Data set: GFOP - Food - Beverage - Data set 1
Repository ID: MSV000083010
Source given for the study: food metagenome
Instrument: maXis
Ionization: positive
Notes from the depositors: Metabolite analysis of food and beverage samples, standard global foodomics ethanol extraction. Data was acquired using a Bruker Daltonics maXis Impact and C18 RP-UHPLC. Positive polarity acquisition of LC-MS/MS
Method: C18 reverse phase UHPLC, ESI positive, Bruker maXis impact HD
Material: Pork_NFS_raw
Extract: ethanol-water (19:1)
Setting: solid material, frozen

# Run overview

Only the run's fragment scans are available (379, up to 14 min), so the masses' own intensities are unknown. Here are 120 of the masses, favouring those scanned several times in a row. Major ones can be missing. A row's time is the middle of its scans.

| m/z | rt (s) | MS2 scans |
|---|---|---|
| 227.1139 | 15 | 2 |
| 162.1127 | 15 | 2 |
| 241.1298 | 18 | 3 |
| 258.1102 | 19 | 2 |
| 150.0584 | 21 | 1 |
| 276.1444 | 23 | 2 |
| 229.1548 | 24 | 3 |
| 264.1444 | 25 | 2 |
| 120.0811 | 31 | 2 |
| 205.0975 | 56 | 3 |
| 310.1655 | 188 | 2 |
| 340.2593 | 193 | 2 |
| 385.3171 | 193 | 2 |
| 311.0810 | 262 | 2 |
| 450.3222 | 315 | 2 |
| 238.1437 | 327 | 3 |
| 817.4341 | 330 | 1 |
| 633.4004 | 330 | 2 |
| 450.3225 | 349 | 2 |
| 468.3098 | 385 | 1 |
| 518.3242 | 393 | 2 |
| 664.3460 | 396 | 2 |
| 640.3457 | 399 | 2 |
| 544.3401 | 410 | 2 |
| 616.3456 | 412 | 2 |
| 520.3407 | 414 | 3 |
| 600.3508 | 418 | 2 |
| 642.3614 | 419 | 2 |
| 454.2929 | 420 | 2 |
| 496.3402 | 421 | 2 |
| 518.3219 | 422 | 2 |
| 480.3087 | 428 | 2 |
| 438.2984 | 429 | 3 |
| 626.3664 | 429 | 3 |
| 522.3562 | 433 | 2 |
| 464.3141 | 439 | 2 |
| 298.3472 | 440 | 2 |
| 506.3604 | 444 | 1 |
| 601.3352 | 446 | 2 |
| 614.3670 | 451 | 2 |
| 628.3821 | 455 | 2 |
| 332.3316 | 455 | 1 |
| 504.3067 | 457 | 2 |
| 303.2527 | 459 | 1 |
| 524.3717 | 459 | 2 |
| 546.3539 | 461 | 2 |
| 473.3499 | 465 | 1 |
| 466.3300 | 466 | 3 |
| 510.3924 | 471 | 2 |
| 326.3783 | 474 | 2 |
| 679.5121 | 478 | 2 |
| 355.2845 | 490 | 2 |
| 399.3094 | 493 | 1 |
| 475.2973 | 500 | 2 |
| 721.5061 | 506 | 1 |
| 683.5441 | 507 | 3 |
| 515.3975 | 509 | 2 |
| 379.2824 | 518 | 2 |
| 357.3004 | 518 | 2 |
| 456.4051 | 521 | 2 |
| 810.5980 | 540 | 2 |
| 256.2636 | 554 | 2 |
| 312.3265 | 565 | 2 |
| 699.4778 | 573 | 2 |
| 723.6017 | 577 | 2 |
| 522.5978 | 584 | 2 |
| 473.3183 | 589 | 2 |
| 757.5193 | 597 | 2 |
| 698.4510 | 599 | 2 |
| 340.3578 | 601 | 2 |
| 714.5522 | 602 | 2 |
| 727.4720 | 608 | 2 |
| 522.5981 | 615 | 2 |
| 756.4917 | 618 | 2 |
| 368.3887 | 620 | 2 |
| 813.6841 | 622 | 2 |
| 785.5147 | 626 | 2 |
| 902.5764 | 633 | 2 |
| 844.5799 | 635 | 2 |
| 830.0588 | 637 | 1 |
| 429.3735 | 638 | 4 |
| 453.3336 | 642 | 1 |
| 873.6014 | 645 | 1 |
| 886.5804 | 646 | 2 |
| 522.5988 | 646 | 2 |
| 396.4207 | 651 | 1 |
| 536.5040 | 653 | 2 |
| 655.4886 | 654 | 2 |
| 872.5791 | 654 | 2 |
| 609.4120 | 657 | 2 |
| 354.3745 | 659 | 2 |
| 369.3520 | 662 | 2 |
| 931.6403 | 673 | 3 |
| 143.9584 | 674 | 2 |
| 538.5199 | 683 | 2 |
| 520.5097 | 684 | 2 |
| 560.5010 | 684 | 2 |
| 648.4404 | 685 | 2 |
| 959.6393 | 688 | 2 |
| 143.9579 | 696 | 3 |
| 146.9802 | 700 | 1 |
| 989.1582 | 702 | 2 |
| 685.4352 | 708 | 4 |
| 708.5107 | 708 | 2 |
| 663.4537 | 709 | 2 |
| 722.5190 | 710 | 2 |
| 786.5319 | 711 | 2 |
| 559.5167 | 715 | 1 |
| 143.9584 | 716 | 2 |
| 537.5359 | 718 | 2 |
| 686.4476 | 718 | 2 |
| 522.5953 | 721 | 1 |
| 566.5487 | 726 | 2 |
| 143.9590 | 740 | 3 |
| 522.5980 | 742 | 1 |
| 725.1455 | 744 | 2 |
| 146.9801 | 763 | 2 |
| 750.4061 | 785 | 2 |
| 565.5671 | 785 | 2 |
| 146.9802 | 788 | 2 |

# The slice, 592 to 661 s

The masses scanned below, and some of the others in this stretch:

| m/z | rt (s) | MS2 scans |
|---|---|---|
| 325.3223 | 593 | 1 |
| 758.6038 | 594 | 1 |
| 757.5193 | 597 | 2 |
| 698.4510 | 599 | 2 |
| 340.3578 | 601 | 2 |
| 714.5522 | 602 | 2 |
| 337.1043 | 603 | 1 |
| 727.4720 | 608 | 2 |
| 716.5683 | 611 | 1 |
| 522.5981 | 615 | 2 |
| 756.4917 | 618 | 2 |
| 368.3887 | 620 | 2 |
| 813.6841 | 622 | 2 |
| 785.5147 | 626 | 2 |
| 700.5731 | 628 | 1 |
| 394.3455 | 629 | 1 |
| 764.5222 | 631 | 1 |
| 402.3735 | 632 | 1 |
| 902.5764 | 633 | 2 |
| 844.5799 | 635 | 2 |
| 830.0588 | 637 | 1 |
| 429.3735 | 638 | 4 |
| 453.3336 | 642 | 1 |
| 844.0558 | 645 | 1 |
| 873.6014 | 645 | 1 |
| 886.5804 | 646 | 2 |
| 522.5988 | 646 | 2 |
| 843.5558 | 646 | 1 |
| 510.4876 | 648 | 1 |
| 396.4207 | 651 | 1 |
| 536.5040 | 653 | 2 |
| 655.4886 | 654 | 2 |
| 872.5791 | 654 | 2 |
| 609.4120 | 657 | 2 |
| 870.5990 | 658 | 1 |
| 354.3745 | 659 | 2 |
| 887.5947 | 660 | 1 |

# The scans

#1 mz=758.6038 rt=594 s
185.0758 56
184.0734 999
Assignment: C43H85NO7P+; most likely C43H84NO7P as [M+H]+. No structure assigned. Confidence 0.87. Likely class: Glycerophospholipids.
Peak formulas, by exact mass:
  184.0734 C5H15NO4P+

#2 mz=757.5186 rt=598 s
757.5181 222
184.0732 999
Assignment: Ion formula probably C41H75NO9P+. What was isolated is the M+1 isotope of that ion. Confidence 0.53.

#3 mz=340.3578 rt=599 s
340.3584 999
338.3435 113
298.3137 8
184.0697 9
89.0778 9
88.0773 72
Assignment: The ion is C22H46NO+.

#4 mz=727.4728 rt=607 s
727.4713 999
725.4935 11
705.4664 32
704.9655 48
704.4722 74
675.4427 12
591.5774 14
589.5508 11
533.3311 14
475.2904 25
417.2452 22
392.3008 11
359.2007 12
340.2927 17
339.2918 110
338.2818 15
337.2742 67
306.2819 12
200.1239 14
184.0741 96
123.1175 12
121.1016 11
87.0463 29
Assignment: By mass alone: 123.1175 C9H15+, 121.1016 C9H13+. No formula scored well. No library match.

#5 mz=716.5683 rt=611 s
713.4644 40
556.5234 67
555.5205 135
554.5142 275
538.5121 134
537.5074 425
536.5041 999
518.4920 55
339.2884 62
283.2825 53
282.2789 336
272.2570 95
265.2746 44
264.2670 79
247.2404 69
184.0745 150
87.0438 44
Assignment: Probably HexCer 34:1;O3, C40H77NO9, as [M+H]+. This scan alone may not settle the call. Confidence 0.83.
Peak formulas, by exact mass:
  87.0438 C4H7O2+
  282.2789 C18H36NO+
  536.5041 C34H66NO3+
  554.5142 C34H68NO4+

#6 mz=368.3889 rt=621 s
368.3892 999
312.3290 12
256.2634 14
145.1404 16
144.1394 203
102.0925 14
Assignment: C24H50NO+; most likely C24H49NO as [M+H]+. No structure assigned. Confidence 0.73.
Possible structures for C24H49NO [M+H]+ (probability):
  N-hexadecyloctanamide, CCCCCCCCCCCCCCCCNC(=O)CCCCCCC (14%)
  something else (86%)
Peak formulas, by exact mass:
  102.0925 C5H12NO+
  144.1394 C8H18NO+
  256.2634 C16H34NO+
  368.3892 C24H50NO+ precursor

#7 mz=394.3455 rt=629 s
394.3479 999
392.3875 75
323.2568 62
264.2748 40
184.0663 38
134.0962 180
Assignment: Ion formula probably C28H44N+. This scan alone may not settle the call.

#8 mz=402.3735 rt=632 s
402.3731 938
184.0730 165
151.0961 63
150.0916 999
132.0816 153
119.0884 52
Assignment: Ion formula probably C27H48NO+. This scan alone may not settle the call. Confidence 0.88.
Peak formulas, by exact mass:
  132.0816 C9H10N+
  150.0916 C9H12NO+
  402.3731 C27H48NO+ precursor

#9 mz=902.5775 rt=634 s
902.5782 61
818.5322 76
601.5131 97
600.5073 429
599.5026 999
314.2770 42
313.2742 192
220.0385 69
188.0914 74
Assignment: The ion is C47H85NO13P+.

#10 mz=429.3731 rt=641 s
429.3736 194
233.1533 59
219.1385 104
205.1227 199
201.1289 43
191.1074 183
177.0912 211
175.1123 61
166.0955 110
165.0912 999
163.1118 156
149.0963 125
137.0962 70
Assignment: C29H49O2+; most likely C29H48O2 as [M+H]+. No structure assigned. Confidence 0.73. Likely class: Prenol lipids.
Peak formulas, by exact mass:
  137.0962 C9H13O+
  149.0963 C10H13O+
  163.1118 C11H15O+
  165.0912 C10H13O2+
  175.1123 C12H15O+
  177.0912 C11H13O2+
  191.1074 C12H15O2+
  201.1289 C14H17O+
  205.1227 C13H17O2+
  219.1385 C14H19O2+
  233.1533 C15H21O2+
  429.3736 C29H49O2+ precursor

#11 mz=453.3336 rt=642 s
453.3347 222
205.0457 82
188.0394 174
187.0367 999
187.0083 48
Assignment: Ion formula probably C28H46NaO3+. Confidence 0.58.
Possible structures for C28H46O3 [M+Na]+ (probability):
  Cc1c(O)cc2c(c1C=O)OC(C)(CCCC(C)CCCC(C)CCCC(C)C)CC2 (11%)
  Cc1cc(O)c(C=O)c2c1OC(C)(CCCC(C)CCCC(C)CCCC(C)C)CC2 (10%)
  CC(=O)c1c(O)ccc2c1OC(C)(CCCC(C)CCCC(C)CCCC(C)C)CC2 (6%)
  CC(=O)c1cc2c(cc1O)OC(C)(CCCC(C)CCCC(C)CCCC(C)C)CC2 (4%)
  something else (69%)
Peak formulas, by exact mass:
  187.0367 C9H8NaO3+
  453.3347 C28H46NaO3+ precursor

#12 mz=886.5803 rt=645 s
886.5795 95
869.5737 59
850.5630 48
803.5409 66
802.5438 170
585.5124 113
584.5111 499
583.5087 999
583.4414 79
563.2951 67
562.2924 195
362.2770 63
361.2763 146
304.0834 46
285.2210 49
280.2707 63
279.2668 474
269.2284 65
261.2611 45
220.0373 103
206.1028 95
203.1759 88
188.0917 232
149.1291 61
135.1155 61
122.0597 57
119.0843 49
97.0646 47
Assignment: Tentatively CCCCCC=CCC=CCC=CCC=CCCCC(=O)OC(COC=CCCCCCCCCCCCCCC)COP(=O)(O)OCCNCC1(O)OCC(O)C(O)C1O or a related isomer (C47H84NO12P, [M+H]+). Confidence 0.67. Likely class: Glycerophospholipids.
Peak formulas, by exact mass:
  97.0646 C6H9O+
  122.0597 C7H8NO+
  188.0917 C8H14NO4+
  206.1028 C8H16NO5+
  220.0373 C7H11NO5P+
  285.2210 C20H29O+
  361.2763 C26H35N+•
  562.2924 C27H47O10P+•
  583.5087 C39H67O3+
  850.5630 C47H81NO10P+ (loss of 2 H2O)
  886.5795 C47H85NO12P+ precursor

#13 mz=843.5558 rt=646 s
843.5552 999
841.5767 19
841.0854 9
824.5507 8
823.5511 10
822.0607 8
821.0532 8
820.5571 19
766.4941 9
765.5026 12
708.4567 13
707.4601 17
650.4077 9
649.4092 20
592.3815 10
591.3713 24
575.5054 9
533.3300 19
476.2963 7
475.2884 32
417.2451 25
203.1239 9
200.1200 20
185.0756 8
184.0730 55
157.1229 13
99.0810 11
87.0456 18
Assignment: Mass differences fit HF to 823.5511. By mass alone: 157.1229 C9H17O2+, 99.0810 C6H11O+. No formula scored well. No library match.

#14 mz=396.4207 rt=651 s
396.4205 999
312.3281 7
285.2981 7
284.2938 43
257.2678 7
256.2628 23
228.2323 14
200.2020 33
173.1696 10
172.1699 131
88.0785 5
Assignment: Tentatively 16-methyl-N-octylheptadecanamide, CCCCCCCCNC(=O)CCCCCCCCCCCCCCC(C)C or a related isomer (C26H53NO, [M+H]+). This scan alone may not settle the call. Confidence 0.52.
Peak formulas, by exact mass:
  172.1699 C10H22NO+
  200.2020 C12H26NO+
  228.2323 C14H30NO+
  396.4205 C26H54NO+ precursor

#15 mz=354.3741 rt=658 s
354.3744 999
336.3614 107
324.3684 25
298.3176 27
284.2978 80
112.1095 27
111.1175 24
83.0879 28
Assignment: Ion formula probably C23H48NO+. This scan alone may not settle the call.

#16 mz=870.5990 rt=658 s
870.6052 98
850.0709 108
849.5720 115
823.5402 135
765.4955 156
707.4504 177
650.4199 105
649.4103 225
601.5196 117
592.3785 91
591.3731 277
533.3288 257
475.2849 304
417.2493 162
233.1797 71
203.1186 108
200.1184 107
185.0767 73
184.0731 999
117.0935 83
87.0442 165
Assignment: Ion formula probably C51H85NO8P+. This scan alone may not settle the call. Confidence 0.58.
Peak formulas, by exact mass:
  87.0442 C4H7O2+
  184.0731 C5H15NO4P+
  475.2849 C31H39O4+
  533.3288 C34H45O5+
  601.5196 C39H69O4+
  650.4199 C36H61NO7P+
  870.6052 C51H85NO8P+ precursor

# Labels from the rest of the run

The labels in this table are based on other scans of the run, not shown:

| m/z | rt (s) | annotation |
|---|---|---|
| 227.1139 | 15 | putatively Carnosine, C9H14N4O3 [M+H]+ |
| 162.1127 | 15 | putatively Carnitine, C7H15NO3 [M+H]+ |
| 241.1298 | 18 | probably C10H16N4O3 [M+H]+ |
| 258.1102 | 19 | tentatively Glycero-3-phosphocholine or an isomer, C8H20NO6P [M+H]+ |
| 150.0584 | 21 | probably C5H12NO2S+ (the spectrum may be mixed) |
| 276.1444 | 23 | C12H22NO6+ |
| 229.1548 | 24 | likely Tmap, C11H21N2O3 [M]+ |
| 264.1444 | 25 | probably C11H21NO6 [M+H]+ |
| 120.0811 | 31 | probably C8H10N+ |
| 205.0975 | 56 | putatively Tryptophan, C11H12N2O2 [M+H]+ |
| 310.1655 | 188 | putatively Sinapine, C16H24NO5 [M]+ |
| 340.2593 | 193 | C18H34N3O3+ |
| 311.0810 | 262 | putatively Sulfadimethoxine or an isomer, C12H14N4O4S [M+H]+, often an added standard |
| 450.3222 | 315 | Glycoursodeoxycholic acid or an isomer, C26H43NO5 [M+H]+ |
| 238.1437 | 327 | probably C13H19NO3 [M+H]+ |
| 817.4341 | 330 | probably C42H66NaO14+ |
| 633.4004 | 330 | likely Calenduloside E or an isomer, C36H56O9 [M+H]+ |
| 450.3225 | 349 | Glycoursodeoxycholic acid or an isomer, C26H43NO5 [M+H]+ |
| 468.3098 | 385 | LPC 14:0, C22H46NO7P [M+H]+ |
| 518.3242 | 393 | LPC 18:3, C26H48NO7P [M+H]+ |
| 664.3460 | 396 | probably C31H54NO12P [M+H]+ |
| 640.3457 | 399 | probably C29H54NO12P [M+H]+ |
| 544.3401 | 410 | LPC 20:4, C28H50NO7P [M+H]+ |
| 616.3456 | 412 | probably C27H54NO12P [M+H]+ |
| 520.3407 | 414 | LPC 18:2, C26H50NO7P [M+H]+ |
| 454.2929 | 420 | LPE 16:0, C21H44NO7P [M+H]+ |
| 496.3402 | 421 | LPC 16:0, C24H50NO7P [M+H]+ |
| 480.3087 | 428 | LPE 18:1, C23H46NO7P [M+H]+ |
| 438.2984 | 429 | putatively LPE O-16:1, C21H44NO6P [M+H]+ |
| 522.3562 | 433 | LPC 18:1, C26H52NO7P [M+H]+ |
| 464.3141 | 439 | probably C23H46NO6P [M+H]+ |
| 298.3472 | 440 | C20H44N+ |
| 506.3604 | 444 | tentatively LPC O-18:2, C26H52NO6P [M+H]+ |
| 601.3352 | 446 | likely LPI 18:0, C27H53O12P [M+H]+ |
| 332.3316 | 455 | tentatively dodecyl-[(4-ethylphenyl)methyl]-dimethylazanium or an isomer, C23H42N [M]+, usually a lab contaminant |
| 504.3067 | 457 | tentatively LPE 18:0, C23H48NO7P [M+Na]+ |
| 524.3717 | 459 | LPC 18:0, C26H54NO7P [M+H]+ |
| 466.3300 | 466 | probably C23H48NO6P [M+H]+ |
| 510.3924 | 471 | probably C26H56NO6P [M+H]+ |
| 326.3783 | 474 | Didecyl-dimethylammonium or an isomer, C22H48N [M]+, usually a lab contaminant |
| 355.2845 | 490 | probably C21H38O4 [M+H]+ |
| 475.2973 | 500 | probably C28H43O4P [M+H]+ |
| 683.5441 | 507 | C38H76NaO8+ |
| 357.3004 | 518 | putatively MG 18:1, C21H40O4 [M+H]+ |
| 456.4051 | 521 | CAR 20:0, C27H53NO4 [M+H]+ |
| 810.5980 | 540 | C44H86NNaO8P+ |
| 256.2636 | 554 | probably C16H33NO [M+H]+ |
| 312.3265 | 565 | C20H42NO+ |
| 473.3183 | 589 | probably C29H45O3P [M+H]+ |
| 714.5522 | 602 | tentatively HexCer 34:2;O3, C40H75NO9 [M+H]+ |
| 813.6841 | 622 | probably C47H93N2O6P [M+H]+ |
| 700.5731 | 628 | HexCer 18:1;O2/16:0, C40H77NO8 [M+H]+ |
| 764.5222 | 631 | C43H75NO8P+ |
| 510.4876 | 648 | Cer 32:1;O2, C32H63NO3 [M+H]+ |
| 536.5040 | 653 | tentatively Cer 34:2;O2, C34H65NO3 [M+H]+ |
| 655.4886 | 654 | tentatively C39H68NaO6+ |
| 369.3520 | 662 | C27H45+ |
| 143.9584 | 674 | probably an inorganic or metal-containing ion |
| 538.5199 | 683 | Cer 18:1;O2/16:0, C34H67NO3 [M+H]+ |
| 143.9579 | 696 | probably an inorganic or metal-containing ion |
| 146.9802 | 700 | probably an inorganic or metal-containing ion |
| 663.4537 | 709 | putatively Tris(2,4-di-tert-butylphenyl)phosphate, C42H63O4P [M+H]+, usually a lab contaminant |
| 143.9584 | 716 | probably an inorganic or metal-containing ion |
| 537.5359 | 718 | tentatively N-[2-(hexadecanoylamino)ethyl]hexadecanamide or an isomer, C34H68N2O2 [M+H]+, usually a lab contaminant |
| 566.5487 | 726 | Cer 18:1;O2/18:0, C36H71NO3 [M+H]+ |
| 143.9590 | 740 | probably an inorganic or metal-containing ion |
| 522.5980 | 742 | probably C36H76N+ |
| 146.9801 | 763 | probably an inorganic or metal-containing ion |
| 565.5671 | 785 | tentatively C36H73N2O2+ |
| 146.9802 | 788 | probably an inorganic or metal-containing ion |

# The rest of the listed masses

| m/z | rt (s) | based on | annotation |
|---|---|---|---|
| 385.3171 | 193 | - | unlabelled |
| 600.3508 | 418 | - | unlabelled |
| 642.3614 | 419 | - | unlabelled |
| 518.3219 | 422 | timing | probably [M+Na]+ of the molecule that gives 496.3402 (LPC 16:0) |
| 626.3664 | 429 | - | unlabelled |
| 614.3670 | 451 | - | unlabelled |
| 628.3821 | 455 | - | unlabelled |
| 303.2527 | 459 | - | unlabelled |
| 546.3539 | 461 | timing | probably [M+Na]+ of the molecule that gives 524.3717 (LPC 18:0) |
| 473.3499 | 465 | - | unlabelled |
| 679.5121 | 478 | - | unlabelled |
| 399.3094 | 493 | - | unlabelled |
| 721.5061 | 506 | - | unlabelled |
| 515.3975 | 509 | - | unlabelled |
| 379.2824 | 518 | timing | probably [M+Na]+ of the molecule that gives 357.3004 (putatively MG 18:1) |
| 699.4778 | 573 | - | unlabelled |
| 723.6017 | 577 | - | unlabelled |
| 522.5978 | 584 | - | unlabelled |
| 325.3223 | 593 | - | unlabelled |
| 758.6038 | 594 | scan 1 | probably C43H84NO7P [M+H]+ |
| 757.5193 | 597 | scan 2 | perhaps an isotope peak of C41H75NO9P+ |
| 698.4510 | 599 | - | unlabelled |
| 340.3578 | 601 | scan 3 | probably C22H46NO+ |
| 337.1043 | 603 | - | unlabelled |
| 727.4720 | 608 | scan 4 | unlabelled |
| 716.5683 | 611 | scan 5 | likely HexCer 34:1;O3, C40H77NO9 [M+H]+ |
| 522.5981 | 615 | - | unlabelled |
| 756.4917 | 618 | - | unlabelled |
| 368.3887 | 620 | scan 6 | probably C24H49NO [M+H]+ |
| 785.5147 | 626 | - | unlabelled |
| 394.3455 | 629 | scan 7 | tentatively C28H44N+ |
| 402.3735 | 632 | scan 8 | tentatively C27H48NO+ |
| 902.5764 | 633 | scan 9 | probably C47H85NO13P+ |
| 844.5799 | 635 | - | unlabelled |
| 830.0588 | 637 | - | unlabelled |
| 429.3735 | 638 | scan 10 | probably C29H48O2 [M+H]+ |
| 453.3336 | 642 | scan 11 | tentatively C28H46NaO3+ |
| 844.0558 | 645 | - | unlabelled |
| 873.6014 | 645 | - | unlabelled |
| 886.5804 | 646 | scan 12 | tentatively CCCCCC=CCC=CCC=CCC=CCCCC(=O)OC(COC=CCCCCCCCCCCCCCC)COP(=O)(O)OCCNCC1(O)OCC(O)C(O)C1O or an isomer, C47H84NO12P [M+H]+ |
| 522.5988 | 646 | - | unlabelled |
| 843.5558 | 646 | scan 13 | unlabelled |
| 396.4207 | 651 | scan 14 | tentatively 16-methyl-N-octylheptadecanamide or an isomer, C26H53NO [M+H]+ |
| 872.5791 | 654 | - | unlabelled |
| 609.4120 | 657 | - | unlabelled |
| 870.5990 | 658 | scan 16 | tentatively C51H85NO8P+ |
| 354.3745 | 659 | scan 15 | tentatively C23H48NO+ |
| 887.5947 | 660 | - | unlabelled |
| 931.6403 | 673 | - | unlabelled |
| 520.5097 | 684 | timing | probably [M+H-H2O]+ of the molecule that gives 538.5199 (Cer 18:1;O2/16:0) |
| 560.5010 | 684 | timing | probably [M+Na]+ of the molecule that gives 538.5199 (Cer 18:1;O2/16:0) |
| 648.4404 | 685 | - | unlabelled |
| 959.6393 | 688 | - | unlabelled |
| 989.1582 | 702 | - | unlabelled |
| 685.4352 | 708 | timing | probably [M+Na]+ of the molecule that gives 663.4537 (putatively Tris(2,4-di-tert-butylphenyl)phosphate), usually a lab contaminant |
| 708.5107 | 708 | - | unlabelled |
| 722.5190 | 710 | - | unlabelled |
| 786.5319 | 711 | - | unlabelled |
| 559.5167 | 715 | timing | probably [M+Na]+ of the molecule that gives 537.5359 (tentatively N-[2-(hexadecanoylamino)ethyl]hexadecanamide or an isomer), usually a lab contaminant |
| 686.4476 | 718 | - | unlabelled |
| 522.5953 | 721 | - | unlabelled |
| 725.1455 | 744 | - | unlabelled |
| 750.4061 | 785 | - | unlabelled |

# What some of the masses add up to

- At 421 s, 2 masses probably come from one molecule, LPC 16:0 (C24H50NO7P): 496.3402 [M+H]+ and 518.3219 [M+Na]+.
- At 459 s, 2 masses probably come from one molecule, LPC 18:0 (C26H54NO7P): 524.3717 [M+H]+ and 546.3539 [M+Na]+.
- At 518 s, 2 masses probably come from one molecule, putatively MG 18:1 (C21H40O4): 357.3004 [M+H]+ and 379.2824 [M+Na]+.
- At 683 s, 3 masses probably come from one molecule, Cer 18:1;O2/16:0 (C34H67NO3): 538.5199 [M+H]+, 560.5010 [M+Na]+ and 520.5097 [M+H-H2O]+.
- At 709 s, 2 masses probably come from one molecule, putatively Tris(2,4-di-tert-butylphenyl)phosphate (C42H63O4P), usually a lab contaminant: 663.4537 [M+H]+ and 685.4352 [M+Na]+.
- At 718 s, 2 masses probably come from one molecule, tentatively N-[2-(hexadecanoylamino)ethyl]hexadecanamide or an isomer (C34H68N2O2), usually a lab contaminant: 537.5359 [M+H]+ and 559.5167 [M+Na]+.